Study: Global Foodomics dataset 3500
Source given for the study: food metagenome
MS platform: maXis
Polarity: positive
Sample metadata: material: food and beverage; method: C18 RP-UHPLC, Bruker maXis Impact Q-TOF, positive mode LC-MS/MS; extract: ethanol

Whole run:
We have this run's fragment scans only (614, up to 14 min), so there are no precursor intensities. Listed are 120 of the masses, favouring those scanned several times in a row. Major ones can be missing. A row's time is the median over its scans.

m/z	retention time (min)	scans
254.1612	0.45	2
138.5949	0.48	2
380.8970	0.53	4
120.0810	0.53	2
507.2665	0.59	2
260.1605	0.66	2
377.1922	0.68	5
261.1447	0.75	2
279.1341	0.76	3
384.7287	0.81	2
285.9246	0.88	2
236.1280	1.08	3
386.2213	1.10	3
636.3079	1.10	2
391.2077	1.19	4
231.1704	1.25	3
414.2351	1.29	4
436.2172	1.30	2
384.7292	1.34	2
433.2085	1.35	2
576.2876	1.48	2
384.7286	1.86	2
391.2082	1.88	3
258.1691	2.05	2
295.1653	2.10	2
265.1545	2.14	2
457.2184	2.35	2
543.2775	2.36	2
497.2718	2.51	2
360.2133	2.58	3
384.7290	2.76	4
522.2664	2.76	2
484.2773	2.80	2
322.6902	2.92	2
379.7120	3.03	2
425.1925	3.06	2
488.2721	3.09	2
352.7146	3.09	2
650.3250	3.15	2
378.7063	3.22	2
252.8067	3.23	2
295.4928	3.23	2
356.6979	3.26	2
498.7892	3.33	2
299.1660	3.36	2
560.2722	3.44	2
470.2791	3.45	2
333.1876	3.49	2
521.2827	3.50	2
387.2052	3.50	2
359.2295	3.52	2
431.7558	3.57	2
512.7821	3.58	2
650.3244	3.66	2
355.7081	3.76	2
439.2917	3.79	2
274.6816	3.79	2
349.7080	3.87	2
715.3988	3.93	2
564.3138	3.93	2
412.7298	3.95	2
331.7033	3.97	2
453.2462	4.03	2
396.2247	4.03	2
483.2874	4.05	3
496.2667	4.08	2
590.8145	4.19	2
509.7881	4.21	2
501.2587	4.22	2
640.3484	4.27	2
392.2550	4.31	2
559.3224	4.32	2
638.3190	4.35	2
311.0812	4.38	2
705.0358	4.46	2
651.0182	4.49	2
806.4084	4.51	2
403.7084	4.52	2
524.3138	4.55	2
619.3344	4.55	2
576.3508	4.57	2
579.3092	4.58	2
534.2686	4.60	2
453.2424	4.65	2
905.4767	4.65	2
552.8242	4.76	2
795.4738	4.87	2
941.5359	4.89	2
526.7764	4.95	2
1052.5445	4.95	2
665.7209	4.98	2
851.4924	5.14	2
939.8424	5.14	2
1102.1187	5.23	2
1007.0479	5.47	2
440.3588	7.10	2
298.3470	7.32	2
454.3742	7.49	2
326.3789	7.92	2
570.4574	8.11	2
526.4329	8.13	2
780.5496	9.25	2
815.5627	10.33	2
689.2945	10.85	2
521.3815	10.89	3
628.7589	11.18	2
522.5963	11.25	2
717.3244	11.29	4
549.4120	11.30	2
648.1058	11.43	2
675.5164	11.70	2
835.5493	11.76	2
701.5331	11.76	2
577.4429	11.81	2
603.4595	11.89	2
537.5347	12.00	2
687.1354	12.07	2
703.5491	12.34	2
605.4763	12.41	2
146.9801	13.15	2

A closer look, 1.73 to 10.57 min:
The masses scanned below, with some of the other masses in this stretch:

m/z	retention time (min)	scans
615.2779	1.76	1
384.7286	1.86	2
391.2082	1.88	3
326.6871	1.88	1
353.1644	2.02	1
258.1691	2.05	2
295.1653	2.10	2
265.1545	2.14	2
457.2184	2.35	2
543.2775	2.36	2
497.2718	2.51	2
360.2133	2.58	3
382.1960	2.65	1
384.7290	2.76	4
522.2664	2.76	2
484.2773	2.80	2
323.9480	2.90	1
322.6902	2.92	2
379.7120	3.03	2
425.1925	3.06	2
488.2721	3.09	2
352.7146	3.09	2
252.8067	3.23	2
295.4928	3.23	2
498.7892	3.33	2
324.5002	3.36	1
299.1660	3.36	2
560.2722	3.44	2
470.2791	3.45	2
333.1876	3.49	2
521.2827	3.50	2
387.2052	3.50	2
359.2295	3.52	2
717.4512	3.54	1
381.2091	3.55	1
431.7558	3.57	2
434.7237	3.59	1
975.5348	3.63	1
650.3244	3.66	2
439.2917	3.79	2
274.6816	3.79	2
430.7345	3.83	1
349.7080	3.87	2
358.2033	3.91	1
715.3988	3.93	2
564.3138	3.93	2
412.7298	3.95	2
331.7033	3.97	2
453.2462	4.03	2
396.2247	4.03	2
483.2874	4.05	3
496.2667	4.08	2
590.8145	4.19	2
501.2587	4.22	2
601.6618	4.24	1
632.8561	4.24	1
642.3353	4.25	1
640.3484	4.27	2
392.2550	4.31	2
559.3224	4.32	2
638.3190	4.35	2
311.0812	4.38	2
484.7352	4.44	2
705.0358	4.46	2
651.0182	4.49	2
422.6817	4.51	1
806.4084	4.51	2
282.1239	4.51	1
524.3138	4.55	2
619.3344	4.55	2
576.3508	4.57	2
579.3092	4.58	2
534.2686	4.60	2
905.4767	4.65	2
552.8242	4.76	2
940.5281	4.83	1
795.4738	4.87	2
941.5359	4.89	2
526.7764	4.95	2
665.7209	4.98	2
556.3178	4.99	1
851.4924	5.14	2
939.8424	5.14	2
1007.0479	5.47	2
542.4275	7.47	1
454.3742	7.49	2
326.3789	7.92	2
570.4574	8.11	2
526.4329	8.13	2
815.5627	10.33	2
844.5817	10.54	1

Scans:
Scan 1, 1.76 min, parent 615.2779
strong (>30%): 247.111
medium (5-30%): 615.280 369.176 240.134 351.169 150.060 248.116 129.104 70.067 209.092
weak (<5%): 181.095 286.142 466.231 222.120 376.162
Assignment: Ion C26H43N6O9S+, likely [M+H]+ of C26H42N6O9S; structure open. (p = 0.92). Class: Polypeptides.
Candidates for C26H42N6O9S [M+H]+, with the chance of each:
CSCCC(NC(=O)C1CCCN1C(=O)C(CCC(=O)O)NC(=O)C(CCCCN)NC(=O)C1CCC(=O)N1)C(=O)O (in silico), p=0.23
something else, p=0.77
Peak assignments:
129.104 C6H13N2O+
222.120 C6H16N5O4+
240.134 C9H16N6O2+•
466.231 C21H32N5O7+ (loss of C5H11NO2S)
615.280 C26H43N6O9S+ (precursor)

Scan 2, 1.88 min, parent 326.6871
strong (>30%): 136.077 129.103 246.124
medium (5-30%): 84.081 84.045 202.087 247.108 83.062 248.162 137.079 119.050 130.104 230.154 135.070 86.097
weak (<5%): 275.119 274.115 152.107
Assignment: Small ions: 84.081 C5H10N+, 84.045 C4H6NO+. Possible markers: 84.081 (lysine or pipecolate immonium), 84.045 (glutamate or glutamine fragment).

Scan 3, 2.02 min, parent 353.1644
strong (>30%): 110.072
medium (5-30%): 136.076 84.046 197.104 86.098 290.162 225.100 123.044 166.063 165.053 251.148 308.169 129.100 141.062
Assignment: Small ions: 136.076 C8H10NO+, 123.044 C7H7O2+. Possible markers: 136.076 (tyrosine immonium). Ranked ion formulas (unconfirmed): C16H25N4O3S+, score 0.13.

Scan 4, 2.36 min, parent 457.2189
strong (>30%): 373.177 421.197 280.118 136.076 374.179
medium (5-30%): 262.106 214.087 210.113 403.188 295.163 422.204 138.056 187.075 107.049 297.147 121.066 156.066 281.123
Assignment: Ion C21H33N2O9+, likely [M+H]+ of C21H32N2O9; structure open. (p = 0.90). Class: Carboxylic acids and derivatives.
Peak assignments:
107.049 C7H7O+
136.076 C8H10NO+
138.056 C7H8NO2+
156.066 C7H10NO3+
187.075 C12H11O2+
210.113 C11H16NO3+
214.087 C13H12NO2+
280.118 C14H18NO5+ (loss of C7H15NO4)
373.177 C20H25N2O5+
403.188 C21H27N2O6+ (loss of 3 H2O)
421.197 C21H29N2O7+ (loss of 2 H2O)

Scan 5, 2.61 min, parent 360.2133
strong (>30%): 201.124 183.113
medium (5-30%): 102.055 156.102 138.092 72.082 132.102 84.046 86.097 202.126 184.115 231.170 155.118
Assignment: Tentatively Glu-Val-Leu, CC(C)CC(NC(=O)C(NC(=O)C(N)CCC(=O)O)C(C)C)C(=O)O or a related isomer (C16H29N3O6, [M+H]+). (p = 0.52).
Candidates for C16H29N3O6 [M+H]+, with the chance of each:
Glu-Val-Leu, CC(C)CC(NC(=O)C(NC(=O)C(N)CCC(=O)O)C(C)C)C(=O)O, p=0.17
Glu-Val-Ile, CCC(C)C(NC(=O)C(NC(=O)C(N)CCC(=O)O)C(C)C)C(=O)O, p=0.11
something else, p=0.72
Peak assignments:
86.097 C5H12N+
102.055 C4H8NO2+
132.102 C6H14NO2+
138.092 C8H12NO+
155.118 C8H15N2O+
156.102 C8H14NO2+
183.113 C9H15N2O2+ (loss of C7H15NO4)
201.124 C9H17N2O3+ (loss of C7H13NO3)
231.170 C11H23N2O3+ (loss of C5H7NO3)

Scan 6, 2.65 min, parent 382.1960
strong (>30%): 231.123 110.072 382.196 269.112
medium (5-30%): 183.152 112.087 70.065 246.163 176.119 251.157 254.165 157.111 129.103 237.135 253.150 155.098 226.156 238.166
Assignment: Elutes with scan 5, and the two masses fit one molecule, C16H29N3O6, as [M+H]+ there and [M+Na]+ here. So this ion is probably C16H29N3NaO6+.
Peak assignments:
70.065 C4H8N+
110.072 C5H8N3+
112.087 C5H10N3+
129.103 C6H13N2O+
176.119 C10H14N3+
231.123 C11H19O5+ (loss of C5H10N3NaO)
237.135 C13H19NO3+•
238.166 C10H24NO5+ (loss of C6H5N2NaO)
269.112 C10H18N2NaO5+ (loss of C6H11NO)
382.196 C16H29N3NaO6+ (precursor)

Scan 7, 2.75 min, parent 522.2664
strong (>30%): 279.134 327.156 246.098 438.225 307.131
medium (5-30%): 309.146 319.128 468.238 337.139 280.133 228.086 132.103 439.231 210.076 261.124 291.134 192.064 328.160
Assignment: Small ions: 132.103 C6H14NO2+.

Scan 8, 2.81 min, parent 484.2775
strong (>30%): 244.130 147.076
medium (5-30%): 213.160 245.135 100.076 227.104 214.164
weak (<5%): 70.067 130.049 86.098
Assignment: Ion formula C22H38N5O7+; adduct and structure open. (p = 0.98).
Peak assignments:
86.098 C5H12N+
100.076 C5H10NO+
147.076 C5H11N2O3+
213.160 C11H21N2O2+
227.104 C10H15N2O4+
244.130 C10H18N3O4+

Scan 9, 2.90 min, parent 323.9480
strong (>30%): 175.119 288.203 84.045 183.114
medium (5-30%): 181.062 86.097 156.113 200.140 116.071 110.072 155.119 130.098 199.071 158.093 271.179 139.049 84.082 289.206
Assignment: Small ions: 116.071 C5H10NO2+, 86.097 C5H12N+, 84.045 C4H6NO+. Possible markers: 86.097 (leucine or isoleucine immonium), 84.045 (glutamate or glutamine fragment).

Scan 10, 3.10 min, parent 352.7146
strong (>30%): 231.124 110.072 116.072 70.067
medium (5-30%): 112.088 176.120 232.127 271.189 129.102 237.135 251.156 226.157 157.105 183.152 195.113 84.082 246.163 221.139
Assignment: Small ions: 116.072 C5H10NO2+, 110.072 C5H8N3+, 84.082 C5H10N+. Possible markers: 110.072 (histidine immonium).

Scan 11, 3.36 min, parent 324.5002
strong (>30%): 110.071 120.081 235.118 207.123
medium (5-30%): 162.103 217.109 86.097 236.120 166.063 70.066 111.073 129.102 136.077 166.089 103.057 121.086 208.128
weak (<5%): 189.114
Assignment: Small ions: 120.081 C8H10N+, 110.071 C5H8N3+, 86.097 C5H12N+. Possible markers: 120.081 (phenylalanine immonium), 110.071 (histidine immonium).

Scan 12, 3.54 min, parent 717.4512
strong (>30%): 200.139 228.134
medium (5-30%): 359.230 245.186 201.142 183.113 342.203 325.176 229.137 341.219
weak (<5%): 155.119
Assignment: Ion formula C32H61N8O10+; adduct and structure open. (p = 0.99). Class: Polypeptides.
Peak assignments:
155.119 C8H15N2O+
183.113 C9H15N2O2+
200.139 C9H18N3O2+
228.134 C10H18N3O3+
245.186 C12H25N2O3+
325.176 C16H25N2O5+

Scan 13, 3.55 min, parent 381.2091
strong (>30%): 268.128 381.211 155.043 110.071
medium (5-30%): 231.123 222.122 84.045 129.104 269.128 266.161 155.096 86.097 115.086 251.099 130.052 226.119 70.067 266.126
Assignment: Best ion formula, uncertain: C22H26FN4O+. (p = 0.53).
Peak assignments:
84.045 C4H6NO+
86.097 C5H12N+
110.071 C5H8N3+
115.086 C5H11N2O+
251.099 C16H12FN2+ (loss of C6H14N2O)
268.128 C18H17FO+•
381.211 C22H26FN4O+ (precursor)

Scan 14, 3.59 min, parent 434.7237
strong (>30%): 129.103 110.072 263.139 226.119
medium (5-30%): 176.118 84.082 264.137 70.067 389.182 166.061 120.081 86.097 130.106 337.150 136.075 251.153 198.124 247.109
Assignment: Small ions: 129.103 C6H13N2O+, 120.081 C8H10N+, 110.072 C5H8N3+, 86.097 C5H12N+. Possible markers: 110.072 (histidine immonium).

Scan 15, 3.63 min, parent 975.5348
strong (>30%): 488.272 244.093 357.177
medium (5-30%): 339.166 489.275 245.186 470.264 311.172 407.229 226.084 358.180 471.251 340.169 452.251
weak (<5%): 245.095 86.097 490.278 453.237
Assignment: Ion C42H75N10O16+, likely [2M+H]+ of C21H37N5O8; structure open. This ion alone may not settle the call. (p = 0.81).
Peak assignments:
86.097 C5H12N+
244.093 C9H14N3O5+
245.186 C12H25N2O3+

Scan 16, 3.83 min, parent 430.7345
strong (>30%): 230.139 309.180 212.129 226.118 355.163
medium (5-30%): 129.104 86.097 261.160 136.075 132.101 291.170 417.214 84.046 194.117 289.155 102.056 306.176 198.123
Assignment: Small ions: 86.097 C5H12N+. Possible markers: 86.097 (leucine or isoleucine immonium).

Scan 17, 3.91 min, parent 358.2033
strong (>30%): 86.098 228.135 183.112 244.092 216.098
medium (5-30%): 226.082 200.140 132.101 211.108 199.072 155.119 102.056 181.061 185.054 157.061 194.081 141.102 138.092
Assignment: Small ions: 157.061 C6H9N2O3+, 155.119 C8H15N2O+, 138.092 C8H12NO+.

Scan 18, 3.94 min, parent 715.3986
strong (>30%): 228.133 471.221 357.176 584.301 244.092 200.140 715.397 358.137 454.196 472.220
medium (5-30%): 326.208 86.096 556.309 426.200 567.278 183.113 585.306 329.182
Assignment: Ion C31H55N8O11+, likely [M+H]+ of C31H54N8O11; structure open. (p = 0.97).
Peak assignments:
86.096 C5H12N+
183.113 C9H15N2O2+
200.140 C9H18N3O2+
228.133 C8H16N6O2+•
244.092 C7H12N6O4+•
326.208 C16H28N3O4+
357.176 C14H29O10+
426.200 C18H28N5O7+
471.221 C19H31N6O8+
472.220 C22H34NO10+
556.309 C24H42N7O8+ (loss of C7H13NO3)
567.278 C25H39N6O9+ (loss of C6H16N2O2)
715.397 C31H55N8O11+ (precursor)

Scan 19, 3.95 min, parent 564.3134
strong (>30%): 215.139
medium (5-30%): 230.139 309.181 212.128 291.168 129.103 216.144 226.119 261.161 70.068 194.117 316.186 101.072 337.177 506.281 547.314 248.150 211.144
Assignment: Small ions: 129.103 C6H13N2O+, 101.072 C4H9N2O+.

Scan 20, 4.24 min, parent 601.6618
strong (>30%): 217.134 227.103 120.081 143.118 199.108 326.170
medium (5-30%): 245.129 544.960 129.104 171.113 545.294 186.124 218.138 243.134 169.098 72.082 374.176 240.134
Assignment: Small ions: 169.098 C8H13N2O2+, 143.118 C7H15N2O+, 120.081 C8H10N+. Possible markers: 120.081 (phenylalanine immonium).

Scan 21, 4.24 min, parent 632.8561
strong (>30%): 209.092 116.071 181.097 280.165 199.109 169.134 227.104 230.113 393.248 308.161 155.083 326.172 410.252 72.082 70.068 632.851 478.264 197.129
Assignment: Small ions: 169.134 C9H17N2O+, 116.071 C5H10NO2+.

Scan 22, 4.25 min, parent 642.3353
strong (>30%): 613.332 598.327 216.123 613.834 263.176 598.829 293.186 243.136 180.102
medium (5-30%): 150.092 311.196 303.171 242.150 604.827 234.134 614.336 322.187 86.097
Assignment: Small ions: 150.092 C9H12NO+, 86.097 C5H12N+. Possible markers: 86.097 (leucine or isoleucine immonium).

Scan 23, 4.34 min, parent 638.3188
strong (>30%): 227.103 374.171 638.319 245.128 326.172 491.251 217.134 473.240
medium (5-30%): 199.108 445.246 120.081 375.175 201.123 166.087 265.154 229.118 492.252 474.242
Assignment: Ion C33H44N5O8+, likely [M+H]+ of C33H43N5O8; structure open. (p = 1.00).
Candidates for C33H43N5O8 [M+H]+, with the chance of each:
CC(C)C(NC(=O)C(CCC(=O)O)NC(=O)C1CCCN1C(=O)C(N)Cc1ccccc1)C(=O)NC(Cc1ccccc1)C(=O)O (in silico), p=0.22
something else, p=0.78
Peak assignments:
120.081 C8H10N+
166.087 C9H12NO2+
199.108 C9H15N2O3+
201.123 C9H17N2O3+
217.134 C13H17N2O+
227.103 C10H15N2O4+
229.118 C10H17N2O4+
245.128 C14H17N2O2+
326.172 C15H24N3O5+
374.171 C19H24N3O5+
445.246 C23H33N4O5+ (loss of C10H11NO3)
473.240 C24H33N4O6+ (loss of C9H11NO2)
491.251 C24H35N4O7+ (loss of C9H9NO)
638.319 C33H44N5O8+ (precursor)

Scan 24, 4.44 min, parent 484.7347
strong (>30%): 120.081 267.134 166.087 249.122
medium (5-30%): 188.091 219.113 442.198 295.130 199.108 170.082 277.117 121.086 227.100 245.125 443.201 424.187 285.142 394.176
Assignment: Small ions: 170.082 C8H12NO3+, 120.081 C8H10N+. Possible markers: 120.081 (phenylalanine immonium).

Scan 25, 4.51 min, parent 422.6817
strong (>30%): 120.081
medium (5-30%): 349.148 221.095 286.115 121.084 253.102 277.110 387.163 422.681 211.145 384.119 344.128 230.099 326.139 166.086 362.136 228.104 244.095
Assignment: Small ions: 120.081 C8H10N+. Possible markers: 120.081 (phenylalanine immonium).

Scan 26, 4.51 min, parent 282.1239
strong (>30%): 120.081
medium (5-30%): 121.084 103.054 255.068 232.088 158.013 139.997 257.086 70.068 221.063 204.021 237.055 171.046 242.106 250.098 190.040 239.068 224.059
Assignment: Small ions: 120.081 C8H10N+, 103.054 C8H7+. Possible markers: 120.081 (phenylalanine immonium). Ranked ion formulas (unconfirmed): C16H16N3O2+, score 0.23.

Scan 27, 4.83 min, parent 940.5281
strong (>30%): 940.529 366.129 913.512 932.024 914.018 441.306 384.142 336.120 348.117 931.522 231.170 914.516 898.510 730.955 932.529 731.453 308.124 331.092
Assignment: No annotation.

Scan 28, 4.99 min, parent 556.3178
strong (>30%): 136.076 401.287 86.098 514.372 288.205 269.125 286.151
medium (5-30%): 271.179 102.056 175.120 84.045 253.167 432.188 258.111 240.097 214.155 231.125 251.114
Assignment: Small ions: 136.076 C8H10NO+, 102.056 C4H8NO2+, 84.045 C4H6NO+. Possible markers: 136.076 (tyrosine immonium), 84.045 (glutamate or glutamine fragment).

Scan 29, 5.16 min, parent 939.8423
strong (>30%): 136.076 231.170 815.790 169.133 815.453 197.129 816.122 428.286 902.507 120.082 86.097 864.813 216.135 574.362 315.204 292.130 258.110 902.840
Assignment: Neutral losses: C2H5NO2 to 864.813. Small ions: 136.076 C8H10NO+, 120.082 C8H10N+, 86.097 C5H12N+. Possible markers: 136.076 (tyrosine immonium), 120.082 (phenylalanine immonium), 86.097 (leucine or isoleucine immonium).

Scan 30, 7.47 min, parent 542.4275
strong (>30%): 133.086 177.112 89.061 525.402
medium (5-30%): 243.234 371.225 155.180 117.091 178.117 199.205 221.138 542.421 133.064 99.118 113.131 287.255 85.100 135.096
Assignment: Ion C27H60NO9+, likely [M+NH4]+ of C27H56O9; structure open. (p = 0.96). Class: Organooxygen compounds.
Candidates for C27H56O9 [M+NH4]+, with the chance of each:
CCCCCCCCCCCOCCOCCOCCOCCOCCOCCOCCOCCO, p=0.50
something else, p=0.50
Peak assignments:
89.061 C4H9O2+
99.118 C7H15+
117.091 C6H13O2+
133.064 C9H9O+
133.086 C6H13O3+
155.180 C11H23+
177.112 C8H17O4+
221.138 C10H21O5+
525.402 C27H57O9+ (loss of NH3)

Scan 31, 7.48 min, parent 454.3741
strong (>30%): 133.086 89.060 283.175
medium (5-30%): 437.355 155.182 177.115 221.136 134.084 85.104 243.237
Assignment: Ion formula C23H52NO7+; adduct and structure open. (p = 0.99). Class: Organooxygen compounds.
Peak assignments:
89.060 C4H9O2+
133.086 C6H13O3+
177.115 C11H15NO+•
283.175 C12H27O7+ (loss of C11H25N)

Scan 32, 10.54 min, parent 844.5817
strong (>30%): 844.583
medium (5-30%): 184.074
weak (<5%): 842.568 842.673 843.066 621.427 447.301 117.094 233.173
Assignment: The ion is best explained as C49H83NO8P+.
Peak assignments:
184.074 C5H15NO4P+
447.301 C27H44O3P+
621.427 C36H62O6P+
844.583 C49H83NO8P+ (precursor)

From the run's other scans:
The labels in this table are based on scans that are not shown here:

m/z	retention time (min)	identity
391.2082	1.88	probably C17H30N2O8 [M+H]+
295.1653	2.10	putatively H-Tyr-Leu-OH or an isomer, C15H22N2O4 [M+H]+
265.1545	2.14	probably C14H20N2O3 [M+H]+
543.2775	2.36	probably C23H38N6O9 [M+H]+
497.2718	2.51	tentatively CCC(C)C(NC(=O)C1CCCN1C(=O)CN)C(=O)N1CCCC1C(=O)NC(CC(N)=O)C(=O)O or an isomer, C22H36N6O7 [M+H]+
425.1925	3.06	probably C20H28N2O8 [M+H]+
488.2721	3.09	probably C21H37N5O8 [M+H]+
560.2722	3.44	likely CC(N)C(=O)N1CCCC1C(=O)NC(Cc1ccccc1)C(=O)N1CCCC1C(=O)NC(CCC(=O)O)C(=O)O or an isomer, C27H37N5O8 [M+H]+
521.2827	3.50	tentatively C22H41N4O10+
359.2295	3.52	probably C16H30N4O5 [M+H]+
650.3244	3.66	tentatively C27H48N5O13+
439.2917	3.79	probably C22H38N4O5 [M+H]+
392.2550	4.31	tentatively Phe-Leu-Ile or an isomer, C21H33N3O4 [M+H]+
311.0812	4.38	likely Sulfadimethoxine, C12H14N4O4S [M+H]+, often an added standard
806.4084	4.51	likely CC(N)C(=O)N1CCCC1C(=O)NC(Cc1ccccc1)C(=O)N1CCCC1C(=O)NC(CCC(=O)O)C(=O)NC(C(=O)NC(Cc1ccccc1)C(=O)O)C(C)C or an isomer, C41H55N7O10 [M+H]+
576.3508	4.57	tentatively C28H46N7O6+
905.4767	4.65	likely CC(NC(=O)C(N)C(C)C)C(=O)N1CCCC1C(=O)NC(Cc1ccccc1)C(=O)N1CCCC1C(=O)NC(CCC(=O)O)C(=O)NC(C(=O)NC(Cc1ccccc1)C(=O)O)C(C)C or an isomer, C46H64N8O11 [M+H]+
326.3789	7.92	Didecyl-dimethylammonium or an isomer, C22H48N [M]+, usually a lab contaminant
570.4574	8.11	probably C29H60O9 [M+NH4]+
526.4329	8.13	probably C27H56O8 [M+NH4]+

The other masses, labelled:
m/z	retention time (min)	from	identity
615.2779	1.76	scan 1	probably C26H42N6O9S [M+H]+
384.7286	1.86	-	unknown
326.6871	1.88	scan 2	unknown
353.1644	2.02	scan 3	unknown
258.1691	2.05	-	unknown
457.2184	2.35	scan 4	probably C21H32N2O9 [M+H]+
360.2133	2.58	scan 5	tentatively Glu-Val-Leu or an isomer, C16H29N3O6 [M+H]+
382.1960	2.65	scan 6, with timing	probably [M+Na]+ of the molecule that gives 360.2133 (tentatively Glu-Val-Leu or an isomer)
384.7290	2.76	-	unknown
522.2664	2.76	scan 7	unknown
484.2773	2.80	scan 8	C22H38N5O7+
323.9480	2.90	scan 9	unknown
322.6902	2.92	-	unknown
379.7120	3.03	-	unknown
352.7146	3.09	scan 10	unknown
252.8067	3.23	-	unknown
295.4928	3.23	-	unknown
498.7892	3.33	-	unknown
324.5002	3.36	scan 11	unknown
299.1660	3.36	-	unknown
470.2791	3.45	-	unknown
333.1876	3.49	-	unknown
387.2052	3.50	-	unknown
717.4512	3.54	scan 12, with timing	probably [2M+H]+ of the molecule that gives 359.2295 (C16H30N4O5)
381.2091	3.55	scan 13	tentatively C22H26FN4O+
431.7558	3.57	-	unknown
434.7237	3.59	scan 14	unknown
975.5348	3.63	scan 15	probably C21H37N5O8 [2M+H]+
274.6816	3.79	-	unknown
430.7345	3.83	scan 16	unknown
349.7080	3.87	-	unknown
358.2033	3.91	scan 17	unknown
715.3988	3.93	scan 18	probably C31H54N8O11 [M+H]+
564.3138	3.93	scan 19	unknown
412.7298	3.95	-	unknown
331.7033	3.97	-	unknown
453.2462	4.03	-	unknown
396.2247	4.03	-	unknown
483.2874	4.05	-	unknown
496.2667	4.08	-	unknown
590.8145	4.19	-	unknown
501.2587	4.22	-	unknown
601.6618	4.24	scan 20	unknown
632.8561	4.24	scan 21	unknown
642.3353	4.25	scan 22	unknown
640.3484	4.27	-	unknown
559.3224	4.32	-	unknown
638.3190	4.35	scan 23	probably C33H43N5O8 [M+H]+
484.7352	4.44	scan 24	unknown
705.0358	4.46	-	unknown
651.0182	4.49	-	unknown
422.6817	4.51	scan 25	unknown
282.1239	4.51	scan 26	unknown
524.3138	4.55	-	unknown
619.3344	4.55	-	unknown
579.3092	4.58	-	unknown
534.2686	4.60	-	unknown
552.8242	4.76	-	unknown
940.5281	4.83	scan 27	unknown
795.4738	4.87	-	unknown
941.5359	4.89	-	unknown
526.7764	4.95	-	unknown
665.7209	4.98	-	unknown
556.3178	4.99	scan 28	unknown
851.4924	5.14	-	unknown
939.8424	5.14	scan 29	unknown
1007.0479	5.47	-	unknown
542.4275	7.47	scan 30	probably C27H56O9 [M+NH4]+
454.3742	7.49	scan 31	C23H52NO7+
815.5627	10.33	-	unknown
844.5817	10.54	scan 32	C49H83NO8P+

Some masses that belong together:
- At 2.58 min, 2 masses probably come from one molecule, tentatively Glu-Val-Leu or an isomer (C16H29N3O6): 360.2133 [M+H]+ and 382.1960 [M+Na]+.
- At 3.52 min, 2 masses probably come from one molecule, C16H30N4O5: 359.2295 [M+H]+ and 717.4512 [2M+H]+.